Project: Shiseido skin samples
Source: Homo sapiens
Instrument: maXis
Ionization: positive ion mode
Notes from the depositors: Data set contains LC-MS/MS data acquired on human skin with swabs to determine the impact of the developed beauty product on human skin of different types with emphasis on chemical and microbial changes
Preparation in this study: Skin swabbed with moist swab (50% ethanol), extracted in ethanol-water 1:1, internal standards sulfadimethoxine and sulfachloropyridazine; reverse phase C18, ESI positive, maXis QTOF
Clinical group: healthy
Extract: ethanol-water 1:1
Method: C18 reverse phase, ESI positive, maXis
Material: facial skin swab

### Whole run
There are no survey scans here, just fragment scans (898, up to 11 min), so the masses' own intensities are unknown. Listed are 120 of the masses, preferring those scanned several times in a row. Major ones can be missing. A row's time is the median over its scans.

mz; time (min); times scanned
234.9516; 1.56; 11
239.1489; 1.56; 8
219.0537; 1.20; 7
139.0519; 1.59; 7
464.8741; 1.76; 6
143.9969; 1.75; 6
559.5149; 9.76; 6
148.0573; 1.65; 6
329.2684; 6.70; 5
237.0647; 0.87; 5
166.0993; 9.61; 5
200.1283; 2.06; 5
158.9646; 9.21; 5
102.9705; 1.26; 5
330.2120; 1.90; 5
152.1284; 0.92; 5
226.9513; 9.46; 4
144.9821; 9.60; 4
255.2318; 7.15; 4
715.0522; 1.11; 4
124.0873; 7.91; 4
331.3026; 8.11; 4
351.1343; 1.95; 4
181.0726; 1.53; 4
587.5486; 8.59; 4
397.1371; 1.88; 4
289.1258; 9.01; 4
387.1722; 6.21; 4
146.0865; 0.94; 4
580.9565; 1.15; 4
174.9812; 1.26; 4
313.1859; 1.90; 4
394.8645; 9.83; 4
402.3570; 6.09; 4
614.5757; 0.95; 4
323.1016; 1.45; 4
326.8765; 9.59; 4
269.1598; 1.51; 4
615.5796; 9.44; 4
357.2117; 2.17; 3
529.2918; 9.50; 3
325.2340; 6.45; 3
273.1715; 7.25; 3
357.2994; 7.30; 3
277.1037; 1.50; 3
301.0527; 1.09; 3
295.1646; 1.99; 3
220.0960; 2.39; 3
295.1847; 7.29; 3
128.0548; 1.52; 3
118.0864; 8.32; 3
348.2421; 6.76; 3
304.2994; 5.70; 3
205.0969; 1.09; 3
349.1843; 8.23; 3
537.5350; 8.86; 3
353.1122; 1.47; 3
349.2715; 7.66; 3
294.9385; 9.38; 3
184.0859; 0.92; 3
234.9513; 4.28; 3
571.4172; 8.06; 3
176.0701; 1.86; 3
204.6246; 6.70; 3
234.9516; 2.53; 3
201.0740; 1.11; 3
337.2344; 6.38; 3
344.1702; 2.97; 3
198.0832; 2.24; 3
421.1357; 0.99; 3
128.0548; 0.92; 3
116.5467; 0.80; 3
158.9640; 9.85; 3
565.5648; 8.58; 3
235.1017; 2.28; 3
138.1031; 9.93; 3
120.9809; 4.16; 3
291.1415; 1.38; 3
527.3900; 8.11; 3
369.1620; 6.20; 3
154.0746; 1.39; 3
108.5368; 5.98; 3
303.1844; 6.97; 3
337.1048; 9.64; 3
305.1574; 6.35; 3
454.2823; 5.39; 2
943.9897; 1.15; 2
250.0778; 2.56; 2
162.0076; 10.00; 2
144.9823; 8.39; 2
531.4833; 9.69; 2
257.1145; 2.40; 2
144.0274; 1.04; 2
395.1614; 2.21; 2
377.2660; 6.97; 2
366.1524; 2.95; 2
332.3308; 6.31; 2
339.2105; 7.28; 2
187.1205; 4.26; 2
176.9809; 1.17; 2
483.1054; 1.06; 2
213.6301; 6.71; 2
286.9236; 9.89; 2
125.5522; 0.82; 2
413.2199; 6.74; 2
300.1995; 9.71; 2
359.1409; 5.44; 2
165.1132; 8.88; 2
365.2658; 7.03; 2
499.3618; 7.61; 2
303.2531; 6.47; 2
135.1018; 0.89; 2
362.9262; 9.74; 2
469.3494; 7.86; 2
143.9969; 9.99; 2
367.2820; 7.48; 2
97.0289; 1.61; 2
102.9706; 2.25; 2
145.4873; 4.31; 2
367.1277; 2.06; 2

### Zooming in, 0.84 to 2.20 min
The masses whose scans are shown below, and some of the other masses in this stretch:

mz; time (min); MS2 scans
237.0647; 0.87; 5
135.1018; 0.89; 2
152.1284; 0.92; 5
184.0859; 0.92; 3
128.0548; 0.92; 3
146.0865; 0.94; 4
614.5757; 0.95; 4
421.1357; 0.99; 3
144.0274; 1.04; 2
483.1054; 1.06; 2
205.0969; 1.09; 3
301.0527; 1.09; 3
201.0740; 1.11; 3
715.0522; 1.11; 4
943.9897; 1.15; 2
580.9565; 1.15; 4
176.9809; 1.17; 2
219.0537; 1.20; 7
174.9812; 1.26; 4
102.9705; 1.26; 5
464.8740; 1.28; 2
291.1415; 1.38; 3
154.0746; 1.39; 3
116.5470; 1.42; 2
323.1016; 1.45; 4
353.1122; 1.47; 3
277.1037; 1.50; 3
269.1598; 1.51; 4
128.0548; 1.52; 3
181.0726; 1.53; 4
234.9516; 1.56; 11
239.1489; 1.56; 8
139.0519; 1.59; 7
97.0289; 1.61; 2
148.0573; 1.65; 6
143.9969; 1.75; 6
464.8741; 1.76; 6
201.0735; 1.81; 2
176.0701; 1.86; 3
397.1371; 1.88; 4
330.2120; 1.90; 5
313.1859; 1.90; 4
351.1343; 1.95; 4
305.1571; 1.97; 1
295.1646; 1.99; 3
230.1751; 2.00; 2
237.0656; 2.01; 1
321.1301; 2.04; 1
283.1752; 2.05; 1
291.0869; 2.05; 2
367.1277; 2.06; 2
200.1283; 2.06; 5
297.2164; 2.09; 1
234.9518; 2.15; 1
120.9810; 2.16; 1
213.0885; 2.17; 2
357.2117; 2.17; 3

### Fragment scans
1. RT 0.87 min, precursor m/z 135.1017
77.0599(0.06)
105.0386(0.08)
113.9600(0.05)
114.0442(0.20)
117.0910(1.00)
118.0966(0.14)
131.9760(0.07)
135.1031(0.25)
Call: Ion C6H15O3+, likely [M+H]+ of C6H14O3; structure open. Estimated probability 0.98. Likely class: Organooxygen compounds.
Assigned peaks:
- 77.0599 = C3H9O2+ loss of C3H6O
- 117.0910 = C6H13O2+ loss of H2O
- 135.1031 = precursor

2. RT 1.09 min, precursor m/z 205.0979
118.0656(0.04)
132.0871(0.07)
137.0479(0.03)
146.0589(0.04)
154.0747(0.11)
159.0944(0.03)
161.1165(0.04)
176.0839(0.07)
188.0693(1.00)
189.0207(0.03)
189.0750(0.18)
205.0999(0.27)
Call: Ion C11H13N2O2+, likely [M+H]+ of C11H12N2O2; structure open. Estimated probability 0.90.
Assigned peaks:
- 146.0589 = C9H8NO+ loss of C2H5NO
- 188.0693 = C11H10NO2+ loss of NH3

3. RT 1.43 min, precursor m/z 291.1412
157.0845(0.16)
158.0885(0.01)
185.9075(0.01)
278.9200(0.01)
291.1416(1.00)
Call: Ion C11H24NaO7+, likely [M+Na]+ of C11H24O7; structure open. This ion alone may not settle the call. Estimated probability 0.91.

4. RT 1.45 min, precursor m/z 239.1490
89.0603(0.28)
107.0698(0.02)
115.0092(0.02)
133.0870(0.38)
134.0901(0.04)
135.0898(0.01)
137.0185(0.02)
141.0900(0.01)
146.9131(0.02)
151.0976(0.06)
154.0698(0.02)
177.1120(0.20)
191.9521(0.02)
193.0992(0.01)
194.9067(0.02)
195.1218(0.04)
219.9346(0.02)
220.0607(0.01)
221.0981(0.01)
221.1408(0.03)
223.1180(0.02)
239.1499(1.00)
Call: Best structure, with high confidence: pentaethylene glycol, OCCOCCOCCOCCOCCO (C10H22O6, [M+H]+). Estimated probability 0.91. Likely class: Organooxygen compounds.
Assigned peaks:
- 89.0603 = C4H9O2+ loss of C6H14O4
- 107.0698 = C4H11O3+ loss of C6H12O3
- 133.0870 = C6H13O3+ loss of C4H10O3
- 151.0976 = C6H15O4+ loss of C4H8O2
- 177.1120 = C8H17O4+ loss of C2H6O2
- 195.1218 = C8H19O5+ loss of C2H4O
- 221.1408 = C10H21O5+ loss of H2O
- 223.1180 = C9H19O6+ loss of CH4
- 239.1499 = precursor
Ranked candidates for C10H22O6 [M+H]+:
- 0.91 pentaethylene glycol, OCCOCCOCCOCCOCCO
- 0.09 none of these

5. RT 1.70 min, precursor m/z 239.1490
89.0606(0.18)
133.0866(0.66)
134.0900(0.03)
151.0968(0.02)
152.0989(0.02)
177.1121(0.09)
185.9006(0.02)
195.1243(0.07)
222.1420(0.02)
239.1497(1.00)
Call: Best structure, with high confidence: pentaethylene glycol, OCCOCCOCCOCCOCCO (C10H22O6, [M+H]+). Estimated probability 0.90. Likely class: Organooxygen compounds.
Assigned peaks:
- 89.0606 = C4H9O2+ loss of C6H14O4
- 133.0866 = C6H13O3+ loss of C4H10O3
- 177.1121 = C8H17O4+ loss of C2H6O2
- 195.1243 = C8H19O5+ loss of C2H4O
- 239.1497 = precursor
Ranked candidates for C10H22O6 [M+H]+:
- 0.90 pentaethylene glycol, OCCOCCOCCOCCOCCO
- 0.10 none of these

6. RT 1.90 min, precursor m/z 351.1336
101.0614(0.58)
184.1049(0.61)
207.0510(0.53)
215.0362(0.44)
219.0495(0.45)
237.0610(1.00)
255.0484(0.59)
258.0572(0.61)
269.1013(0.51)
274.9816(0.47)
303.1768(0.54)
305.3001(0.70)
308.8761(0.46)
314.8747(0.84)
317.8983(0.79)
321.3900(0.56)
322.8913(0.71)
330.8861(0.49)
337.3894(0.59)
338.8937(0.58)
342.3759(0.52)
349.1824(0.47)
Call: By mass alone: 101.0614 C5H9O2+. Formula: undetermined. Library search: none.

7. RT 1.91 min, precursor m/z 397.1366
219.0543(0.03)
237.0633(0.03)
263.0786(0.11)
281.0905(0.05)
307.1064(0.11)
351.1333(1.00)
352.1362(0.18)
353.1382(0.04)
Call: Precursor loses CH2O2 to 351.1333. Ranked ion formulas (unconfirmed): C16H21N4O8+ 0.18. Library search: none.

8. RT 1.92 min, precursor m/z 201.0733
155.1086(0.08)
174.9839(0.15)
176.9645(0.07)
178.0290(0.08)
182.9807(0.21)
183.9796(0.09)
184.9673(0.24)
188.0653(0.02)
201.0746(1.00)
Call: Likely inorganic or metal-containing ion. A better scan would help confirm this. Estimated probability 0.78.

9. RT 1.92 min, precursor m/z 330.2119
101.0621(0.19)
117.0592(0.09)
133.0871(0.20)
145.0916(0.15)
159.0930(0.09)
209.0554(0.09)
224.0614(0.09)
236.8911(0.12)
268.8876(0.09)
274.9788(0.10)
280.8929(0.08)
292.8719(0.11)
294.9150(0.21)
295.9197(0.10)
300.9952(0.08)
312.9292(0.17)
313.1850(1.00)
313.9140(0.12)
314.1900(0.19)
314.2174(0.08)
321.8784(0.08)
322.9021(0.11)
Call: Best ion formula, uncertain: C13H32NO8+. This ion alone may not settle the call. Some main peaks are unassigned, so the spectrum may be mixed.

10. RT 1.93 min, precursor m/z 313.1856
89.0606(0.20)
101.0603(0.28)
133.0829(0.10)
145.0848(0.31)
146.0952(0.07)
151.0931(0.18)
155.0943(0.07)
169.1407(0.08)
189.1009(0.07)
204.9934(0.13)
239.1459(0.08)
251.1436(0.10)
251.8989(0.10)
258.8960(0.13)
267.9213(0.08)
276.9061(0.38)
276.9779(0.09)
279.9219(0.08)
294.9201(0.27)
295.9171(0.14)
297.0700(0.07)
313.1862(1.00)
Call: The ion is C13H29O8+. A better scan would help confirm this.

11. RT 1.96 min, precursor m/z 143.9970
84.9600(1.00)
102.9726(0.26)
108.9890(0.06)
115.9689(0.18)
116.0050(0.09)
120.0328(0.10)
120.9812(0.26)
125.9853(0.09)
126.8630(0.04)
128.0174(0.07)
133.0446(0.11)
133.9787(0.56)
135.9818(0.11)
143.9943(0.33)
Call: Likely inorganic or metal-containing ion. Estimated probability 0.80.

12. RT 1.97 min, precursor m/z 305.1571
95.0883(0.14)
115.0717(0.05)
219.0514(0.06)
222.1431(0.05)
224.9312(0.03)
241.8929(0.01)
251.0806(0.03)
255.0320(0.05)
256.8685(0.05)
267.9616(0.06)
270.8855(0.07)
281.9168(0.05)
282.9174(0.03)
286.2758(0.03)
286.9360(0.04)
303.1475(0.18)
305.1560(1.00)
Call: The ion is C12H26NaO7+. This ion alone may not settle the call.

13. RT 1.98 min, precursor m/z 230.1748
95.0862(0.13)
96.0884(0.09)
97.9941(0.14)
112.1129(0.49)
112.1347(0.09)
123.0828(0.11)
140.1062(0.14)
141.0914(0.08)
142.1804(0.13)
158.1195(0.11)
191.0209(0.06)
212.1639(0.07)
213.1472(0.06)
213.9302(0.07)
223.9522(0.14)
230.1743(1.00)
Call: Ion C12H24NO3+, likely [M+H]+ of C12H23NO3; structure open. Estimated probability 0.83.
Assigned peaks:
- 95.0862 = C7H11+ loss of C5H13NO3
- 112.1129 = C7H14N+ loss of C5H10O3
- 140.1062 = C8H14NO+ loss of C4H10O2
- 141.0914 = C8H13O2+ loss of C4H11NO
- 158.1195 = C8H16NO2+ loss of C4H8O
- 212.1639 = C12H22NO2+ loss of H2O
- 213.1472 = C12H21O3+ loss of NH3
- 230.1743 = precursor

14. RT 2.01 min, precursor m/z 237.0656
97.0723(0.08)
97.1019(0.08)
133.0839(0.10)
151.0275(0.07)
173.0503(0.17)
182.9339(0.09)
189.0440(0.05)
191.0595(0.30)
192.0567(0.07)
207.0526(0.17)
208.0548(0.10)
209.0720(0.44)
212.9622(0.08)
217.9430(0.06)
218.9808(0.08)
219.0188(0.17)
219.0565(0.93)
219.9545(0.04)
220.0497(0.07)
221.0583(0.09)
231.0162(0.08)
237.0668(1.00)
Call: Likely metal adduct ion. Estimated probability 0.87.

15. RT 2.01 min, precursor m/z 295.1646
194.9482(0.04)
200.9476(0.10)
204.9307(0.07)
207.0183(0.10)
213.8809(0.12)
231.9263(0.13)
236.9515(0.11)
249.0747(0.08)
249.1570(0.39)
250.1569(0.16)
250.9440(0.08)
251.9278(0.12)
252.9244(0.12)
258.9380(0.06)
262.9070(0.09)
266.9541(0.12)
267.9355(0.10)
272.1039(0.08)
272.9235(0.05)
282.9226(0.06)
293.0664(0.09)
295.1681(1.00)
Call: Best ion formula, uncertain: C15H23N2O4+. A better scan would help confirm this.

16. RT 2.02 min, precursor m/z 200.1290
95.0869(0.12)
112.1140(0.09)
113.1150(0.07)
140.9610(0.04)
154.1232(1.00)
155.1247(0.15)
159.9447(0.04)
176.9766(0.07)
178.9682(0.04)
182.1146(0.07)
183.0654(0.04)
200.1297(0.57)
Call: Ion C10H18NO3+, likely [M+H]+ of C10H17NO3; structure open. Estimated probability 0.91. Likely class: Carboxylic acids and derivatives. A better scan would help confirm this.
Assigned peaks:
- 95.0869 = C7H11+ loss of C3H7NO3
- 112.1140 = C7H14N+ loss of C3H4O3
- 154.1232 = C9H16NO+ loss of CH2O2
- 200.1297 = precursor
Ranked candidates for C10H17NO3 [M+H]+:
- 0.25 4-(acetamidomethyl)cyclohexane-1-carboxylic acid, CC(=O)NCC1CCC(C(=O)O)CC1
- 0.06 1-acetamido-4-methylcyclohexane-1-carboxylic acid, CC(=O)NC1(C(=O)O)CCC(C)CC1
- 0.05 2-acetamido-2-cyclohexylacetic acid, CC(=O)NC(C(=O)O)C1CCCCC1
- 0.64 none of these

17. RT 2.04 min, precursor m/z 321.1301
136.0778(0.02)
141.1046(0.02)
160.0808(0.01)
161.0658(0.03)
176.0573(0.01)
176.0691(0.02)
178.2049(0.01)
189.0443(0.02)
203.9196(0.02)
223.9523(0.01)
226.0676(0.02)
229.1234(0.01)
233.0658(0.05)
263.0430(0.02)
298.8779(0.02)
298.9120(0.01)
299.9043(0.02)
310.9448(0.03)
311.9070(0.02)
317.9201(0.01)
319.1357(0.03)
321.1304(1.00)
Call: The ion is C12H26KO7+. This ion alone may not settle the call.

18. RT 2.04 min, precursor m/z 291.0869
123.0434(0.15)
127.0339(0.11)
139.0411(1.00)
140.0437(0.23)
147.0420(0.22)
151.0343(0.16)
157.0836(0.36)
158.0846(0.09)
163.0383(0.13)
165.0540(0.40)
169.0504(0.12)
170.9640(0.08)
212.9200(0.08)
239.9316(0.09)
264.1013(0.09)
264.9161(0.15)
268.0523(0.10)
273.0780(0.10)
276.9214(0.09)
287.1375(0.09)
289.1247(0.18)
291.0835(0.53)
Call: Ion C15H15O6+, likely [M+H]+ of C15H14O6; structure open. Some main peaks are unassigned, so the spectrum may be mixed.

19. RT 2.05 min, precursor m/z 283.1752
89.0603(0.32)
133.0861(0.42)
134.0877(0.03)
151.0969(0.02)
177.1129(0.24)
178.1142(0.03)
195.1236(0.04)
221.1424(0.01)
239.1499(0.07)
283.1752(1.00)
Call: C12H26O7, seen as [M+H]+. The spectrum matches Hexaethylene glycol, OCCOCCOCCOCCOCCOCCO (MSI level 2).
Assigned peaks:
- 89.0603 = C4H9O2+ loss of C8H18O5
- 133.0861 = C6H13O3+ loss of C6H14O4
- 151.0969 = C6H15O4+ loss of C6H12O3
- 177.1129 = C8H17O4+ loss of C4H10O3
- 195.1236 = C8H19O5+ loss of C4H8O2
- 239.1499 = C10H23O6+ loss of C2H4O
- 283.1752 = precursor

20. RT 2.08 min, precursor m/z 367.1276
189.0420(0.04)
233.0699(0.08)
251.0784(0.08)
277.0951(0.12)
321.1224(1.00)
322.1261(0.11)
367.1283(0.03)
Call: Precursor loses CH2O2 to 321.1224. Ranked ion formulas (unconfirmed): C18H18F3N2O3+ 0.15; C15H19N4O7+ 0.10. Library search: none.

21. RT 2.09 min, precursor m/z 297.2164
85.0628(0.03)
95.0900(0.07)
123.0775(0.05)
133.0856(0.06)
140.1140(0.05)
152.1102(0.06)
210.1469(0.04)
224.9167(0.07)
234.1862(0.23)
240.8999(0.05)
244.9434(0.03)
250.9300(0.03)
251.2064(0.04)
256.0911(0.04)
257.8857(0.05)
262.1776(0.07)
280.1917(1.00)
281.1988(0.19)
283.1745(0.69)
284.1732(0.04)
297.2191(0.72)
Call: Tentatively NCC1CCC(C(=O)NCC2CCC(C(=O)O)CC2)CC1 (C16H28N2O3, [M+H]+). Estimated probability 0.69. Likely class: Carboxylic acids and derivatives.
Assigned peaks:
- 123.0775 = C3H11N2O3+ loss of C13H18
- 234.1862 = C15H24NO+ loss of CH5NO2
- 262.1776 = C16H24NO2+ loss of H2O + NH3
- 280.1917 = C16H26NO3+ loss of NH3
- 297.2191 = precursor
Ranked candidates for C16H28N2O3 [M+H]+:
- 0.69 NCC1CCC(C(=O)NCC2CCC(C(=O)O)CC2)CC1
- 0.31 none of these

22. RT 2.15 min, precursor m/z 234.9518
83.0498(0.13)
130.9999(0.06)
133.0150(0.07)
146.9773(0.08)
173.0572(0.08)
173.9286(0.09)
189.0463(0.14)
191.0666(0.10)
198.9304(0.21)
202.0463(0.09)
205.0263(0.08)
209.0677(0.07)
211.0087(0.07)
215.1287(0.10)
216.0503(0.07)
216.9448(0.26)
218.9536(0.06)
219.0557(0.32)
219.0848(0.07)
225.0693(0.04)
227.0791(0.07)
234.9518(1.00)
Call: Likely inorganic or metal-containing ion. A better scan would help confirm this. Estimated probability 0.78.

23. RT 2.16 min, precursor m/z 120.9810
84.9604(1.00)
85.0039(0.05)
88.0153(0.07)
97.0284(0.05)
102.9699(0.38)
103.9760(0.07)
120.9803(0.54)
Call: Likely inorganic or metal-containing ion. A better scan would help confirm this. Estimated probability 0.61.

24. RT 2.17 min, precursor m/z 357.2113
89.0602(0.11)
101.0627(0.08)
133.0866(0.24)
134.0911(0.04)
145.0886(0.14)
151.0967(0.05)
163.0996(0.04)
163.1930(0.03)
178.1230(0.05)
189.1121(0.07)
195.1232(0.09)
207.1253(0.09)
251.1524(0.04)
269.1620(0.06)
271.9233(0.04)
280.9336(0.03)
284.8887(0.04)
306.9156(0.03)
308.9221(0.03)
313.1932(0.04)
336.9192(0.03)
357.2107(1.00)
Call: Best ion formula, uncertain: C15H33O9+.

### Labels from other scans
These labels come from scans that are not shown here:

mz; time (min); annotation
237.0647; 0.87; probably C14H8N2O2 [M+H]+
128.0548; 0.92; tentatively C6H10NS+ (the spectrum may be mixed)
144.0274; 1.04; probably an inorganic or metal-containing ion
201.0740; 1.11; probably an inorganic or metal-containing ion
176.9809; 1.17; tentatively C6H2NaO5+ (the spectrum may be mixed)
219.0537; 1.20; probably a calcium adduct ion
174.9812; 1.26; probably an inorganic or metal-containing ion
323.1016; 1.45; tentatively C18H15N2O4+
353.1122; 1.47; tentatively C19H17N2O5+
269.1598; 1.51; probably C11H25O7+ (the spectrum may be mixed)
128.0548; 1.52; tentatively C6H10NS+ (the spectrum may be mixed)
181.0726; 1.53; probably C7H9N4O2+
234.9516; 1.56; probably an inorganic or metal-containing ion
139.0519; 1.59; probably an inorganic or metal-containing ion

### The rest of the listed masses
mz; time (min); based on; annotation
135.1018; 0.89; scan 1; probably C6H14O3 [M+H]+
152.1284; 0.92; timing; probably [M+NH4]+ of the molecule that gives 135.1018 (C6H14O3)
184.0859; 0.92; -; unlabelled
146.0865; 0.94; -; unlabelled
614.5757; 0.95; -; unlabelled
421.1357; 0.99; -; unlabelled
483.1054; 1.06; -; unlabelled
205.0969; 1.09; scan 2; probably C11H12N2O2 [M+H]+
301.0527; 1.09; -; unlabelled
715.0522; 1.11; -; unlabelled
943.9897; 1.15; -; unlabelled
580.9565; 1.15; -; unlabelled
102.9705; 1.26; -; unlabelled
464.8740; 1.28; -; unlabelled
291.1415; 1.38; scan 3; probably C11H24O7 [M+Na]+
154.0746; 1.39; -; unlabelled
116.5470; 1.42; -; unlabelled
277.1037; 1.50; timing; probably [M+K]+ of the molecule that gives 239.1489 (pentaethylene glycol), usually a lab contaminant
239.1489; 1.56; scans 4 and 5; pentaethylene glycol, C10H22O6 [M+H]+, usually a lab contaminant
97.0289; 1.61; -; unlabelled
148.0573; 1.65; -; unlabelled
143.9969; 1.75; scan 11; probably an inorganic or metal-containing ion
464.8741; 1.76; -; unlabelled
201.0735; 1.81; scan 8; probably an inorganic or metal-containing ion
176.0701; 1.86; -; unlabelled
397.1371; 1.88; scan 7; unlabelled
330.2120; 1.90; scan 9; tentatively C13H32NO8+ (the spectrum may be mixed)
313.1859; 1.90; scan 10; probably C13H29O8+
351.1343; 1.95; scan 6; unlabelled
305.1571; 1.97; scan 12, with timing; probably [M+Na]+ of the molecule that gives 283.1752 (putatively Hexaethylene glycol), usually a lab contaminant
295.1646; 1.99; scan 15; tentatively C15H23N2O4+
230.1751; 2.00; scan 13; probably C12H23NO3 [M+H]+
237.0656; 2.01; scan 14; probably a metal adduct ion
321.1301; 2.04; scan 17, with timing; probably [M+K]+ of the molecule that gives 283.1752 (putatively Hexaethylene glycol), usually a lab contaminant
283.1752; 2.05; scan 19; putatively Hexaethylene glycol, C12H26O7 [M+H]+, usually a lab contaminant
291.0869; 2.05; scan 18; probably C15H14O6 [M+H]+ (the spectrum may be mixed)
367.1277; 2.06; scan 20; unlabelled
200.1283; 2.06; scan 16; probably C10H17NO3 [M+H]+
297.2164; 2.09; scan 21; tentatively NCC1CCC(C(=O)NCC2CCC(C(=O)O)CC2)CC1, C16H28N2O3 [M+H]+
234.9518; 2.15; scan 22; probably an inorganic or metal-containing ion
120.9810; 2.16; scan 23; probably an inorganic or metal-containing ion
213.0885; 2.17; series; likely a PEG-type polymer or detergent, in a series 44.026 Da apart in neutral mass
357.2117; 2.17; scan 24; tentatively C15H33O9+

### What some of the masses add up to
- At 0.89 min, 2 masses probably come from one molecule, C6H14O3: 135.1018 [M+H]+ and 152.1284 [M+NH4]+.
- At 1.56 min, 2 masses probably come from one molecule, pentaethylene glycol (C10H22O6), usually a lab contaminant: 239.1489 [M+H]+ and 277.1037 [M+K]+.
- At 2.05 min, 3 masses probably come from one molecule, putatively Hexaethylene glycol (C12H26O7), usually a lab contaminant: 283.1752 [M+H]+, 305.1571 [M+Na]+ and 321.1301 [M+K]+.